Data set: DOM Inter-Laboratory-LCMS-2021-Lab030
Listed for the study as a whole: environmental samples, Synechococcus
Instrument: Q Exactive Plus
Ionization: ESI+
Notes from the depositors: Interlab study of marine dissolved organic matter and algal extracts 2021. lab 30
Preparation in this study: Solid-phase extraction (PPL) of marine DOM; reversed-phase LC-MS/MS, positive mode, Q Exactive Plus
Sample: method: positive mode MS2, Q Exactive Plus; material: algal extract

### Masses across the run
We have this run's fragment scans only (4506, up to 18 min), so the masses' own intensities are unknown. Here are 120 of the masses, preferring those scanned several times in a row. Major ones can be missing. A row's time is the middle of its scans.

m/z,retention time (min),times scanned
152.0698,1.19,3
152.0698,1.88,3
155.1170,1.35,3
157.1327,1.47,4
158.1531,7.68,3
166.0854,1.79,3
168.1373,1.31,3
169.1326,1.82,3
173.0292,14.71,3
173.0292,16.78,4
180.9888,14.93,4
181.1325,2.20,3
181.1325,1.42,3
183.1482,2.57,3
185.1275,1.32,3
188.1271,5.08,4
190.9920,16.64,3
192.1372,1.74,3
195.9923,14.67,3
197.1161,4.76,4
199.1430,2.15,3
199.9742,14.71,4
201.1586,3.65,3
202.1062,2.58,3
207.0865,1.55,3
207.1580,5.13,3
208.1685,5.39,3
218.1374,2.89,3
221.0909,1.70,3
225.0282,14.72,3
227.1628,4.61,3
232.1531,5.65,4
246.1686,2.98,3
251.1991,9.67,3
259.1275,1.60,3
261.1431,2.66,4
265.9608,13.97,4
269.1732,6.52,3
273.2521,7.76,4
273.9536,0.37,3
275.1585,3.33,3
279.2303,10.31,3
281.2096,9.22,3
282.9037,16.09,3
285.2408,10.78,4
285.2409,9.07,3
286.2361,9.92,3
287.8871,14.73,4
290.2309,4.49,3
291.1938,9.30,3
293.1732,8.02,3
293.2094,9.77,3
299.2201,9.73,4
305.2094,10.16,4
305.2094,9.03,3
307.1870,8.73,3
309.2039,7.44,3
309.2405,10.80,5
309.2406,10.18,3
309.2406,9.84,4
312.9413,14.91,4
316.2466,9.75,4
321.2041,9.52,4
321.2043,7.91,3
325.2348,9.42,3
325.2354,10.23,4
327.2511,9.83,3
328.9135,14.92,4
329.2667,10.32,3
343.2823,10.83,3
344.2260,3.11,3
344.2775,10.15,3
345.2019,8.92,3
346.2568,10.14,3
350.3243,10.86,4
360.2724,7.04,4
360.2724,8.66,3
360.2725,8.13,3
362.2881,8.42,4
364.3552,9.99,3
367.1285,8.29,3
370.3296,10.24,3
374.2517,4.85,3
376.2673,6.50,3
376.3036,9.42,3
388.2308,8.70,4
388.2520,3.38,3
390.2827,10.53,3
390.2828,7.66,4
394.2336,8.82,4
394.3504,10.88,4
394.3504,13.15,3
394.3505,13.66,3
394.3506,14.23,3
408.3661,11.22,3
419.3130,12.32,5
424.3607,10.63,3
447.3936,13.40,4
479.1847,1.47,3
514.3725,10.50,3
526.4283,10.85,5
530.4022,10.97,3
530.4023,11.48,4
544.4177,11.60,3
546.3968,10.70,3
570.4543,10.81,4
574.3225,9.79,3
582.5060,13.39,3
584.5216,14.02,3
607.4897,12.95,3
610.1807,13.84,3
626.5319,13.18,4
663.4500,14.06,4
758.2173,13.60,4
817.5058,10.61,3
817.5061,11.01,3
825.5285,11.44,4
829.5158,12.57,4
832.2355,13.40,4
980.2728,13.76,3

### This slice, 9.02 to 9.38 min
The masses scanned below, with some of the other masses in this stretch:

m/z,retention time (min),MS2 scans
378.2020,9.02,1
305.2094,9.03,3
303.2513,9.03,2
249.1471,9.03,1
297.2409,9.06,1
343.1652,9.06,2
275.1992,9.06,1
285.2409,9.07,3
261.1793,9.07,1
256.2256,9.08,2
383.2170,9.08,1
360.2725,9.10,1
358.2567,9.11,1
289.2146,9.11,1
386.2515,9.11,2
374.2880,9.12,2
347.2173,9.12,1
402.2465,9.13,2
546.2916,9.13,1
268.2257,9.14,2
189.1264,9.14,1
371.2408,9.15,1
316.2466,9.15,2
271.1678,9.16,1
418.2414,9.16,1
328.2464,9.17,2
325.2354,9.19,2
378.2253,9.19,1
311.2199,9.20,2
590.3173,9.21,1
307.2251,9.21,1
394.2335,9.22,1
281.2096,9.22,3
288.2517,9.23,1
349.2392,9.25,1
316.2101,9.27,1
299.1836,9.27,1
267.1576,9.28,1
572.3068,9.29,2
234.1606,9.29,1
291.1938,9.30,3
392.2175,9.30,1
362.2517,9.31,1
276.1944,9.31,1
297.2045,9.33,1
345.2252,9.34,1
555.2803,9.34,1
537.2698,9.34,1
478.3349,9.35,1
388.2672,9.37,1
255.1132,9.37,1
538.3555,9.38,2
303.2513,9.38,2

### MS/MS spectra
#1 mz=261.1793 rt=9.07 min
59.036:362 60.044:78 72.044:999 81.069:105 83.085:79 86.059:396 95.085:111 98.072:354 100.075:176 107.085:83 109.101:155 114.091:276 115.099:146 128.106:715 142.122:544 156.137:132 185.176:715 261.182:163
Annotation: Likely formula C12H24N2O4 ([M+H]+, ion C12H25N2O4+). Estimated probability 0.89.
Fragment ions: 60.044 C2H6NO+; 72.044 C3H6NO+; 81.069 C6H9+; 83.085 C6H11+; 86.059 C4H8NO+; 95.085 C7H11+; 100.075 C5H10NO+; 107.085 C8H11+; 109.101 C8H13+; 114.091 C6H12NO+; 128.106 C7H14NO+; 142.122 C8H16NO+; 156.137 C9H18NO+; 261.182 C12H25N2O4+ precursor

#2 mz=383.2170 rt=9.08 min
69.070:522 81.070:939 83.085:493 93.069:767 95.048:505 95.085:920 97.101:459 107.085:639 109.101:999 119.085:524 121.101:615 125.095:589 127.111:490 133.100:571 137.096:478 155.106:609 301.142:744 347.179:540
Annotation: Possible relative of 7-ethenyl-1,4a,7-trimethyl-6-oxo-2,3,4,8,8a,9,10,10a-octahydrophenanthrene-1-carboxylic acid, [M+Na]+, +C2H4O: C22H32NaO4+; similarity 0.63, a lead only. Candidate ion formulas, none certain: C17H36O7P+, score 0.33; C22H32NaO4+, score 0.09. Fragments with one fitting formula: 155.106 C9H15O2+, 137.096 C9H13O+, 133.100 C10H13+, 127.111 C8H15O+, 125.095 C8H13O+, 121.101 C9H13+, 119.085 C9H11+, 109.101 C8H13+, 107.085 C8H11+, 97.101 C7H13+, 95.085 C7H11+, 95.048 C6H7O+, 93.069 C7H9+, 83.085 C6H11+, 81.070 C6H9+, 69.070 C5H9+.

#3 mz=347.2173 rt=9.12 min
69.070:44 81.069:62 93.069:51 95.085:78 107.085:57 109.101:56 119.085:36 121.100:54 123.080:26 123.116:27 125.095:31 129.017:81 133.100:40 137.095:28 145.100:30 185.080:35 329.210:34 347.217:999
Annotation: Likely formula C19H32O4 ([M+Na]+, ion C19H32NaO4+). Estimated probability 0.77.
Fragment ions: 69.070 C5H9+; 81.069 C6H9+; 93.069 C7H9+; 95.085 C7H11+; 107.085 C8H11+; 109.101 C8H13+; 119.085 C9H11+; 121.100 C9H13+; 123.080 C8H11O+; 123.116 C9H15+; 125.095 C8H13O+; 129.017 C5H5O4+; 133.100 C10H13+; 137.095 C9H13O+; 145.100 C11H13+; 185.080 C9H13O4+; 347.217 C19H32NaO4+ precursor

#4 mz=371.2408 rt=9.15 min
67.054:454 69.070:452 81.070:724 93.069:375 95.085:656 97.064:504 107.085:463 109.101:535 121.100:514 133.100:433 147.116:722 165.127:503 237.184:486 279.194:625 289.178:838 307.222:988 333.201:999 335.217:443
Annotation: Likely formula C20H34O6 ([M+H]+, ion C20H35O6+). Estimated probability 0.85.
Fragment ions: 67.054 C5H7+; 69.070 C5H9+; 81.070 C6H9+; 93.069 C7H9+; 95.085 C7H11+; 97.064 C6H9O+; 107.085 C8H11+; 109.101 C8H13+; 121.100 C9H13+; 133.100 C10H13+; 147.116 C11H15+; 165.127 C11H17O+; 237.184 C15H25O2+; 279.194 C17H27O3+; 289.178 C18H25O3+

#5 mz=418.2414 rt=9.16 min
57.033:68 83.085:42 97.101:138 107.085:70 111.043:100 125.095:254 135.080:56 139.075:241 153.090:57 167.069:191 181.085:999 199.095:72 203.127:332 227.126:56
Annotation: Likely formula C20H32O8 ([M+NH4]+, ion C20H36NO8+). Estimated probability 0.89.
Fragment ions: 57.033 C3H5O+; 83.085 C6H11+; 97.101 C7H13+; 107.085 C8H11+; 111.043 C6H7O2+; 125.095 C8H13O+; 135.080 C9H11O+; 139.075 C8H11O2+; 153.090 C9H13O2+; 167.069 C9H11O3+; 181.085 C10H13O3+; 199.095 C10H15O4+; 203.127 C10H19O4+; 227.126 C12H19O4+

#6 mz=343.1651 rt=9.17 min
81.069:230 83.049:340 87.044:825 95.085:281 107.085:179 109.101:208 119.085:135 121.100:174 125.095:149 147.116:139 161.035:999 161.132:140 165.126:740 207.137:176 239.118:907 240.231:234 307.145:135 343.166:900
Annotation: Ion formula probably C19H28KO3+. Another ion of the same compound would help confirm this. Estimated probability 0.84.
Fragment ions: 81.069 C6H9+; 83.049 C5H7O+; 87.044 C4H7O2+; 95.085 C7H11+; 107.085 C8H11+; 109.101 C8H13+; 119.085 C9H11+; 121.100 C9H13+; 125.095 C8H13O+; 147.116 C11H15+; 161.035 C8H10KO+; 161.132 C12H17+; 165.126 C11H17O+; 207.137 C13H19O2+; 239.118 C15H20K+; 343.166 C19H28KO3+ precursor

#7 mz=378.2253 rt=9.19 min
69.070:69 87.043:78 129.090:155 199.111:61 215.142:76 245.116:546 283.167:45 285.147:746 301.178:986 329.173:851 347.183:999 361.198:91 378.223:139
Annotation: Composition C21H32NO5+; not identified further. Estimated probability 0.99.
Fragment ions: 69.070 C5H9+; 87.043 C4H7O2+; 129.090 C7H13O2+; 199.111 C14H15O+; 215.142 C15H19O+; 245.116 C15H17O3+; 283.167 C19H23O2+; 285.147 C18H21O3+; 301.178 C19H25O3+; 329.173 C20H25O4+; 347.183 C20H27O5+; 361.198 C21H29O5+; 378.223 C21H32NO5+ precursor

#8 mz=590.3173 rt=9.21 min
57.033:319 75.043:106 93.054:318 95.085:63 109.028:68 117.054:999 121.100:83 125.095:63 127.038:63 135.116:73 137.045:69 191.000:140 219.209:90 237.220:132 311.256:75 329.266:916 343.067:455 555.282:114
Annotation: Likely formula C25H48O12S ([M+NH4]+, ion C25H52NO12S+). Estimated probability 0.91.
Fragment ions: 57.033 C3H5O+; 75.043 C3H7O2+; 93.054 C3H9O3+; 95.085 C7H11+; 109.028 C6H5O2+; 117.054 C5H9O3+; 121.100 C9H13+; 125.095 C8H13O+; 127.038 C6H7O3+; 135.116 C10H15+; 191.000 C6H7O5S+; 219.209 C16H27+; 237.220 C16H29O+; 311.256 C19H35O3+; 329.266 C19H37O4+

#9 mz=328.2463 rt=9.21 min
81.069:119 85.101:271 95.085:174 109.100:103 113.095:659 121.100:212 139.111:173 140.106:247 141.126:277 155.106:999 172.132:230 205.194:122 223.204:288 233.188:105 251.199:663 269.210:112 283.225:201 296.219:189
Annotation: Composition C18H34NO4+; not identified further. Estimated probability 0.90.
Fragment ions: 81.069 C6H9+; 85.101 C6H13+; 95.085 C7H11+; 109.100 C8H13+; 113.095 C7H13O+; 121.100 C9H13+; 139.111 C9H15O+; 141.126 C9H17O+; 155.106 C9H15O2+; 172.132 C9H18NO2+; 205.194 C15H25+; 223.204 C15H27O+; 233.188 C16H25O+; 251.199 C16H27O2+; 269.210 C16H29O3+; 283.225 C17H31O3+

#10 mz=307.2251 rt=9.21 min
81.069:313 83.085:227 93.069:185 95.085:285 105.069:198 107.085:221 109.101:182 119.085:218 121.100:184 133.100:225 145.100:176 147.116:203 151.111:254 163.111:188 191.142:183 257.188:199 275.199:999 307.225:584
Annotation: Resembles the [M+H-2H2O]+ spectrum of FA 18:2;O3 (m/z 293.2111); the precursor differs by +CH2. That gives C19H31O3+. Suggests one more CH2 (methylated form or homolog). The scaffold is a hypothesis.
Fragment ions: 81.069 C6H9+; 83.085 C6H11+; 93.069 C7H9+; 95.085 C7H11+; 105.069 C8H9+; 107.085 C8H11+; 109.101 C8H13+; 119.085 C9H11+; 121.100 C9H13+; 133.100 C10H13+; 145.100 C11H13+; 147.116 C11H15+; 151.111 C10H15O+; 163.111 C11H15O+; 257.188 C18H25O+; 275.199 C18H27O2+; 307.225 C19H31O3+ precursor

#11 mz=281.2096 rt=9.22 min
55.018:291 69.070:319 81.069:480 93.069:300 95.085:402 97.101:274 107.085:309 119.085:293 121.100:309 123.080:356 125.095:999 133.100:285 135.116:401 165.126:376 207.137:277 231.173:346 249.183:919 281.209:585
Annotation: Composition C17H29O3+; not identified further. Estimated probability 1.00.
Fragment ions: 55.018 C3H3O+; 69.070 C5H9+; 81.069 C6H9+; 93.069 C7H9+; 95.085 C7H11+; 97.101 C7H13+; 107.085 C8H11+; 119.085 C9H11+; 121.100 C9H13+; 123.080 C8H11O+; 125.095 C8H13O+; 133.100 C10H13+; 135.116 C10H15+; 165.126 C11H17O+; 207.137 C13H19O2+; 231.173 C16H23O+; 249.183 C16H25O2+; 281.209 C17H29O3+ precursor

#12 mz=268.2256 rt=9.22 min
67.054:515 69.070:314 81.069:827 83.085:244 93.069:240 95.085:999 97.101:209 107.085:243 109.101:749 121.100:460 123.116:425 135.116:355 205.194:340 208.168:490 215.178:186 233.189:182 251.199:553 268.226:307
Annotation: Composition C16H30NO2+; not identified further. Estimated probability 0.97.
Fragment ions: 67.054 C5H7+; 69.070 C5H9+; 81.069 C6H9+; 83.085 C6H11+; 93.069 C7H9+; 95.085 C7H11+; 97.101 C7H13+; 107.085 C8H11+; 109.101 C8H13+; 121.100 C9H13+; 123.116 C9H15+; 135.116 C10H15+; 205.194 C15H25+; 208.168 C13H22NO+; 215.178 C16H23+; 233.189 C16H25O+; 251.199 C16H27O2+; 268.226 C16H30NO2+ precursor

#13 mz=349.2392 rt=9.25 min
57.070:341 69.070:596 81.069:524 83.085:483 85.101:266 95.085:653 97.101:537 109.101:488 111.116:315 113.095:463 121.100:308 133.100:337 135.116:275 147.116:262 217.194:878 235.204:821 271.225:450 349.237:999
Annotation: Candidate ion formulas, none certain: C18H37O4S+, score 0.62. The first would be C18H36O4S as [M+H]+. Under C18H37O4S+: assigned ions: 271.225 C16H31O3+, 235.204 C16H27O+, 217.194 C16H25+, 147.116 C11H15+, 135.116 C10H15+, 133.100 C10H13+, 121.100 C9H13+, 113.095 C7H13O+, 111.116 C8H15+, 109.101 C8H13+, 97.101 C7H13+, 95.085 C7H11+, 85.101 C6H13+, 83.085 C6H11+, 81.069 C6H9+, 69.070 C5H9+, 57.070 C4H9+.

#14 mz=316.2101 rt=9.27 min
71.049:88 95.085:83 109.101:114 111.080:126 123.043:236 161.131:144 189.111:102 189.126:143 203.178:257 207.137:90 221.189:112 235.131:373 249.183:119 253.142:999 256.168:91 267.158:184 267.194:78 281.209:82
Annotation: Likely formula C16H26O5 ([M+NH4]+, ion C16H30NO5+). Estimated probability 0.82.
Fragment ions: 71.049 C4H7O+; 95.085 C7H11+; 109.101 C8H13+; 111.080 C7H11O+; 123.043 C7H7O2+; 161.131 C12H17+; 189.111 C9H17O4+; 189.126 C13H17O+; 203.178 C15H23+; 207.137 C13H19O2+; 221.189 C15H25O+; 235.131 C14H19O3+; 253.142 C14H21O4+; 267.158 C15H23O4+

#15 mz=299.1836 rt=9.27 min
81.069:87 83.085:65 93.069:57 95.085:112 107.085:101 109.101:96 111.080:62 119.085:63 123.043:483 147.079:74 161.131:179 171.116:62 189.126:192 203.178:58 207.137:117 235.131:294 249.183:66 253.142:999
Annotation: Composition C16H27O5+; not identified further. Estimated probability 0.99.
Fragment ions: 81.069 C6H9+; 83.085 C6H11+; 93.069 C7H9+; 95.085 C7H11+; 107.085 C8H11+; 109.101 C8H13+; 111.080 C7H11O+; 119.085 C9H11+; 123.043 C7H7O2+; 147.079 C10H11O+; 161.131 C12H17+; 171.116 C13H15+; 189.126 C13H17O+; 203.178 C15H23+; 207.137 C13H19O2+; 235.131 C14H19O3+; 253.142 C14H21O4+

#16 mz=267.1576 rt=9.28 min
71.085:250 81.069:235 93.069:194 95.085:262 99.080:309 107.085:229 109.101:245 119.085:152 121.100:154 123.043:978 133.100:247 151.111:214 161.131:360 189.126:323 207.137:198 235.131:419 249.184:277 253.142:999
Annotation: Likely formula C15H22O4 ([M+H]+, ion C15H23O4+). Estimated probability 0.84.
Fragment ions: 71.085 C5H11+; 81.069 C6H9+; 93.069 C7H9+; 95.085 C7H11+; 99.080 C6H11O+; 107.085 C8H11+; 109.101 C8H13+; 119.085 C9H11+; 121.100 C9H13+; 123.043 C7H7O2+; 133.100 C10H13+; 151.111 C10H15O+; 161.131 C12H17+; 189.126 C13H17O+; 207.137 C13H19O2+; 235.131 C14H19O3+; 253.142 C14H21O4+

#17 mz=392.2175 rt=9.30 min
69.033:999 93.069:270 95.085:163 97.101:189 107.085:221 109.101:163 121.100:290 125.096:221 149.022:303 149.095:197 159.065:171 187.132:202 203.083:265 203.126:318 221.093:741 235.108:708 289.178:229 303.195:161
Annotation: Candidate ion formulas, none certain: C18H35NO6P+, score 0.25. Fragments with one fitting formula: 159.065 C7H11O4+, 149.095 C10H13O+, 125.096 C8H13O+, 121.100 C9H13+, 109.101 C8H13+, 107.085 C8H11+, 97.101 C7H13+, 95.085 C7H11+, 93.069 C7H9+, 69.033 C4H5O+.

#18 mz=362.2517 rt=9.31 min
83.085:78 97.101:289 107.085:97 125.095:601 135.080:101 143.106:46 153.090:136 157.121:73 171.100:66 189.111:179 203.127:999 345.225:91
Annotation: Likely formula C18H32O6 ([M+NH4]+, ion C18H36NO6+). Estimated probability 0.96.
Fragment ions: 83.085 C6H11+; 97.101 C7H13+; 107.085 C8H11+; 125.095 C8H13O+; 135.080 C9H11O+; 143.106 C8H15O2+; 153.090 C9H13O2+; 157.121 C9H17O2+; 171.100 C9H15O3+; 189.111 C9H17O4+; 203.127 C10H19O4+; 345.225 C18H33O6+

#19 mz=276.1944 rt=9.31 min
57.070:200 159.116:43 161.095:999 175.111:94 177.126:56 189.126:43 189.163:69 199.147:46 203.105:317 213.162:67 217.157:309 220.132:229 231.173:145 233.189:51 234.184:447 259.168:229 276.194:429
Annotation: Composition C17H26NO2+; not identified further. Estimated probability 0.98.
Fragment ions: 57.070 C4H9+; 159.116 C12H15+; 161.095 C11H13O+; 175.111 C12H15O+; 177.126 C12H17O+; 189.126 C13H17O+; 189.163 C14H21+; 199.147 C15H19+; 203.105 C13H15O2+; 213.162 C16H21+; 217.157 C15H21O+; 220.132 C13H18NO2+; 231.173 C16H23O+; 233.189 C16H25O+; 234.184 C15H24NO+; 259.168 C17H23O2+; 276.194 C17H26NO2+ precursor

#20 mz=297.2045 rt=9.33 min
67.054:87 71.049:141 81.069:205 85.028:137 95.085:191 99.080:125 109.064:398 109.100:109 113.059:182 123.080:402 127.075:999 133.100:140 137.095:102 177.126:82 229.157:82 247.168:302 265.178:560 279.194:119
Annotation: Ion formula probably C17H29O4+. Estimated probability 0.82.
Fragment ions: 67.054 C5H7+; 71.049 C4H7O+; 81.069 C6H9+; 85.028 C4H5O2+; 95.085 C7H11+; 99.080 C6H11O+; 109.064 C7H9O+; 109.100 C8H13+; 113.059 C6H9O2+; 123.080 C8H11O+; 127.075 C7H11O2+; 133.100 C10H13+; 137.095 C9H13O+; 177.126 C12H17O+; 229.157 C16H21O+; 247.168 C16H23O2+; 265.178 C16H25O3+; 279.194 C17H27O3+

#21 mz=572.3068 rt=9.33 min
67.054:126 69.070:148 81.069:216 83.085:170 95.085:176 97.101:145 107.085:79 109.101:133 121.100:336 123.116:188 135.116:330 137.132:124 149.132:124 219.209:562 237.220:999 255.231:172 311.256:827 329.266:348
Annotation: Likely the lipid SQMG 16:1 (C25H46O11S, [M+NH4]+). Estimated probability 0.79.
Fragment ions: 67.054 C5H7+; 69.070 C5H9+; 81.069 C6H9+; 83.085 C6H11+; 95.085 C7H11+; 97.101 C7H13+; 107.085 C8H11+; 109.101 C8H13+; 121.100 C9H13+; 123.116 C9H15+; 135.116 C10H15+; 137.132 C10H17+; 149.132 C11H17+; 219.209 C16H27+; 237.220 C16H29O+; 255.231 C16H31O2+; 311.256 C19H35O3+; 329.266 C19H37O4+

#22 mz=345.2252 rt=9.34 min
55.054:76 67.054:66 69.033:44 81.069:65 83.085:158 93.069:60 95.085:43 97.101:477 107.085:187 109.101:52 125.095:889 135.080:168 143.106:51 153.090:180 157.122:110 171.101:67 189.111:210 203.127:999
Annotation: Comes out with scan 18, and together they fit one molecule, C18H32O6, as [M+NH4]+ there and [M+H]+ here. That would make the ion C18H33O6+.
Fragment ions: 55.054 C4H7+; 67.054 C5H7+; 69.033 C4H5O+; 81.069 C6H9+; 83.085 C6H11+; 93.069 C7H9+; 95.085 C7H11+; 97.101 C7H13+; 107.085 C8H11+; 109.101 C8H13+; 125.095 C8H13O+; 135.080 C9H11O+; 143.106 C8H15O2+; 153.090 C9H13O2+; 157.122 C9H17O2+; 171.101 C9H15O3+; 189.111 C9H17O4+; 203.127 C10H19O4+

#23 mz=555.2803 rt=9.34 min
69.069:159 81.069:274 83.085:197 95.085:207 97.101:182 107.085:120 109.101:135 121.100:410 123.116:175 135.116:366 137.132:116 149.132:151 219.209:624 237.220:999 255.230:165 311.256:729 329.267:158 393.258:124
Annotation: Elutes with scan 21, and the two masses fit one molecule, C25H46O11S, as [M+NH4]+ there and [M+H]+ here. So this ion is probably C25H47O11S+.
Fragment ions: 69.069 C5H9+; 81.069 C6H9+; 83.085 C6H11+; 95.085 C7H11+; 97.101 C7H13+; 107.085 C8H11+; 109.101 C8H13+; 121.100 C9H13+; 123.116 C9H15+; 135.116 C10H15+; 137.132 C10H17+; 149.132 C11H17+; 219.209 C16H27+; 237.220 C16H29O+; 255.230 C16H31O2+; 311.256 C19H35O3+; 329.267 C19H37O4+

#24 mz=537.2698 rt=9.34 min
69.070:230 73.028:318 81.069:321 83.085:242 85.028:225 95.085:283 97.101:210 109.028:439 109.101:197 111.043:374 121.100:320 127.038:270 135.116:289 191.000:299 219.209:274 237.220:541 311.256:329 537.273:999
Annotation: Appears at about the same time as scan 21, and together they fit one molecule, C25H46O11S, as [M+NH4]+ there and [M+H-H2O]+ here. So this ion is probably C25H45O10S+.
Fragment ions: 69.070 C5H9+; 73.028 C3H5O2+; 81.069 C6H9+; 83.085 C6H11+; 85.028 C4H5O2+; 95.085 C7H11+; 97.101 C7H13+; 109.028 C6H5O2+; 109.101 C8H13+; 111.043 C6H7O2+; 121.100 C9H13+; 127.038 C6H7O3+; 135.116 C10H15+; 191.000 C6H7O5S+; 219.209 C16H27+; 237.220 C16H29O+; 311.256 C19H35O3+; 537.273 C25H45O10S+ precursor

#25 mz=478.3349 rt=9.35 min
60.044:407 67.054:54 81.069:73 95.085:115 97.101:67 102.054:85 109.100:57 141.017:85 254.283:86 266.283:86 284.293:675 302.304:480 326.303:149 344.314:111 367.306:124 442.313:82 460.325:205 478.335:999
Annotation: Composition C24H48NO8+; not identified further. Estimated probability 0.96.
Fragment ions: 60.044 C2H6NO+; 67.054 C5H7+; 81.069 C6H9+; 95.085 C7H11+; 97.101 C7H13+; 102.054 C4H8NO2+; 109.100 C8H13+; 141.017 C6H5O4+; 254.283 C17H36N+; 266.283 C18H36N+; 284.293 C18H38NO+; 302.304 C18H40NO2+; 326.303 C20H40NO2+; 344.314 C20H42NO3+; 442.313 C24H44NO6+; 460.325 C24H46NO7+; 478.335 C24H48NO8+ precursor

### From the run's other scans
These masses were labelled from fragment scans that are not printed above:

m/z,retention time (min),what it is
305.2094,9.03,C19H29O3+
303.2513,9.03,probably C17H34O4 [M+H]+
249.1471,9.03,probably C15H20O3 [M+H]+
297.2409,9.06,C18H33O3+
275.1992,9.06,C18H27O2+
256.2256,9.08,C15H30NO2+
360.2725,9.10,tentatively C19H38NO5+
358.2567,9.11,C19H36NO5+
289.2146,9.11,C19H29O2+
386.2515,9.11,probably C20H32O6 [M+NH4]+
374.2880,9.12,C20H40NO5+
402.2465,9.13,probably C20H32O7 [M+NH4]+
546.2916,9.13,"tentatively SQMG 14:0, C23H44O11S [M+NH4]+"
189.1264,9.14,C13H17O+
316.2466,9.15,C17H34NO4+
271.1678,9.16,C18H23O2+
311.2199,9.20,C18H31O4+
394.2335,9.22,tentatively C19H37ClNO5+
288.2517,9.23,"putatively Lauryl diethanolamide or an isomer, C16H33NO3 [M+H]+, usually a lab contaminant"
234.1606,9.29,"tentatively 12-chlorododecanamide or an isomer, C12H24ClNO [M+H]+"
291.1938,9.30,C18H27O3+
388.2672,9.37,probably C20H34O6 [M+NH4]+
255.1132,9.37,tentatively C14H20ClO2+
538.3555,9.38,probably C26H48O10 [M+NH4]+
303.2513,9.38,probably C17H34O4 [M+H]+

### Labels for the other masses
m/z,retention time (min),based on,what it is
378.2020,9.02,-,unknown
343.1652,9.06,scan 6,tentatively C19H28KO3+
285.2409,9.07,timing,probably [M+H-H2O]+ of the molecule that gives 303.2513 (C17H34O4)
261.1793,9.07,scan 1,probably C12H24N2O4 [M+H]+
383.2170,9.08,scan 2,unknown
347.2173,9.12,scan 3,probably C19H32O4 [M+Na]+
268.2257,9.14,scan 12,C16H30NO2+
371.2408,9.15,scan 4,probably C20H34O6 [M+H]+
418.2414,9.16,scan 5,probably C20H32O8 [M+NH4]+
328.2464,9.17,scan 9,C18H34NO4+
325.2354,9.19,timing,probably [M+H]+ of the molecule that gives 347.2173 (C19H32O4)
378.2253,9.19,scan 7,C21H32NO5+
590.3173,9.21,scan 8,probably C25H48O12S [M+NH4]+
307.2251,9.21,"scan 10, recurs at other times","C19H31O3+ (perhaps background, or a peak's tail)"
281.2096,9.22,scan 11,C17H29O3+
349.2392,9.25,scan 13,unknown
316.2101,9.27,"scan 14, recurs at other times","probably C16H26O5 [M+NH4]+ (perhaps background, or a peak's tail)"
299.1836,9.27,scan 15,C16H27O5+
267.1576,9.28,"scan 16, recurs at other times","probably C15H22O4 [M+H]+ (perhaps background, or a peak's tail)"
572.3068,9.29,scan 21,"likely SQMG 16:1, C25H46O11S [M+NH4]+"
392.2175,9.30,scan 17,unknown
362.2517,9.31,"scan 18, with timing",probably [M+NH4]+ of the molecule that gives 345.2252 (C18H32O6)
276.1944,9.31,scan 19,C17H26NO2+
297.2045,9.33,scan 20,tentatively C17H29O4+
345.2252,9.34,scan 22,probably C18H32O6 [M+H]+
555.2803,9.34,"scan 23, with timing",probably [M+H]+ of the molecule that gives 572.3068 (likely SQMG 16:1)
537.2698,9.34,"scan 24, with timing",probably [M+H-H2O]+ of the molecule that gives 572.3068 (likely SQMG 16:1)
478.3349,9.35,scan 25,C24H48NO8+

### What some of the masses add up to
- At 9.03 min, 2 masses probably come from one molecule, C17H34O4: 303.2513 [M+H]+ and 285.2409 [M+H-H2O]+.
- At 9.12 min, 2 masses probably come from one molecule, C19H32O4: 347.2173 [M+Na]+ and 325.2354 [M+H]+.
- At 9.29 min, 3 masses probably come from one molecule, likely SQMG 16:1 (C25H46O11S): 572.3068 [M+NH4]+, 555.2803 [M+H]+ and 537.2698 [M+H-H2O]+.
- At 9.34 min, 2 masses probably come from one molecule, C18H32O6: 345.2252 [M+H]+ and 362.2517 [M+NH4]+.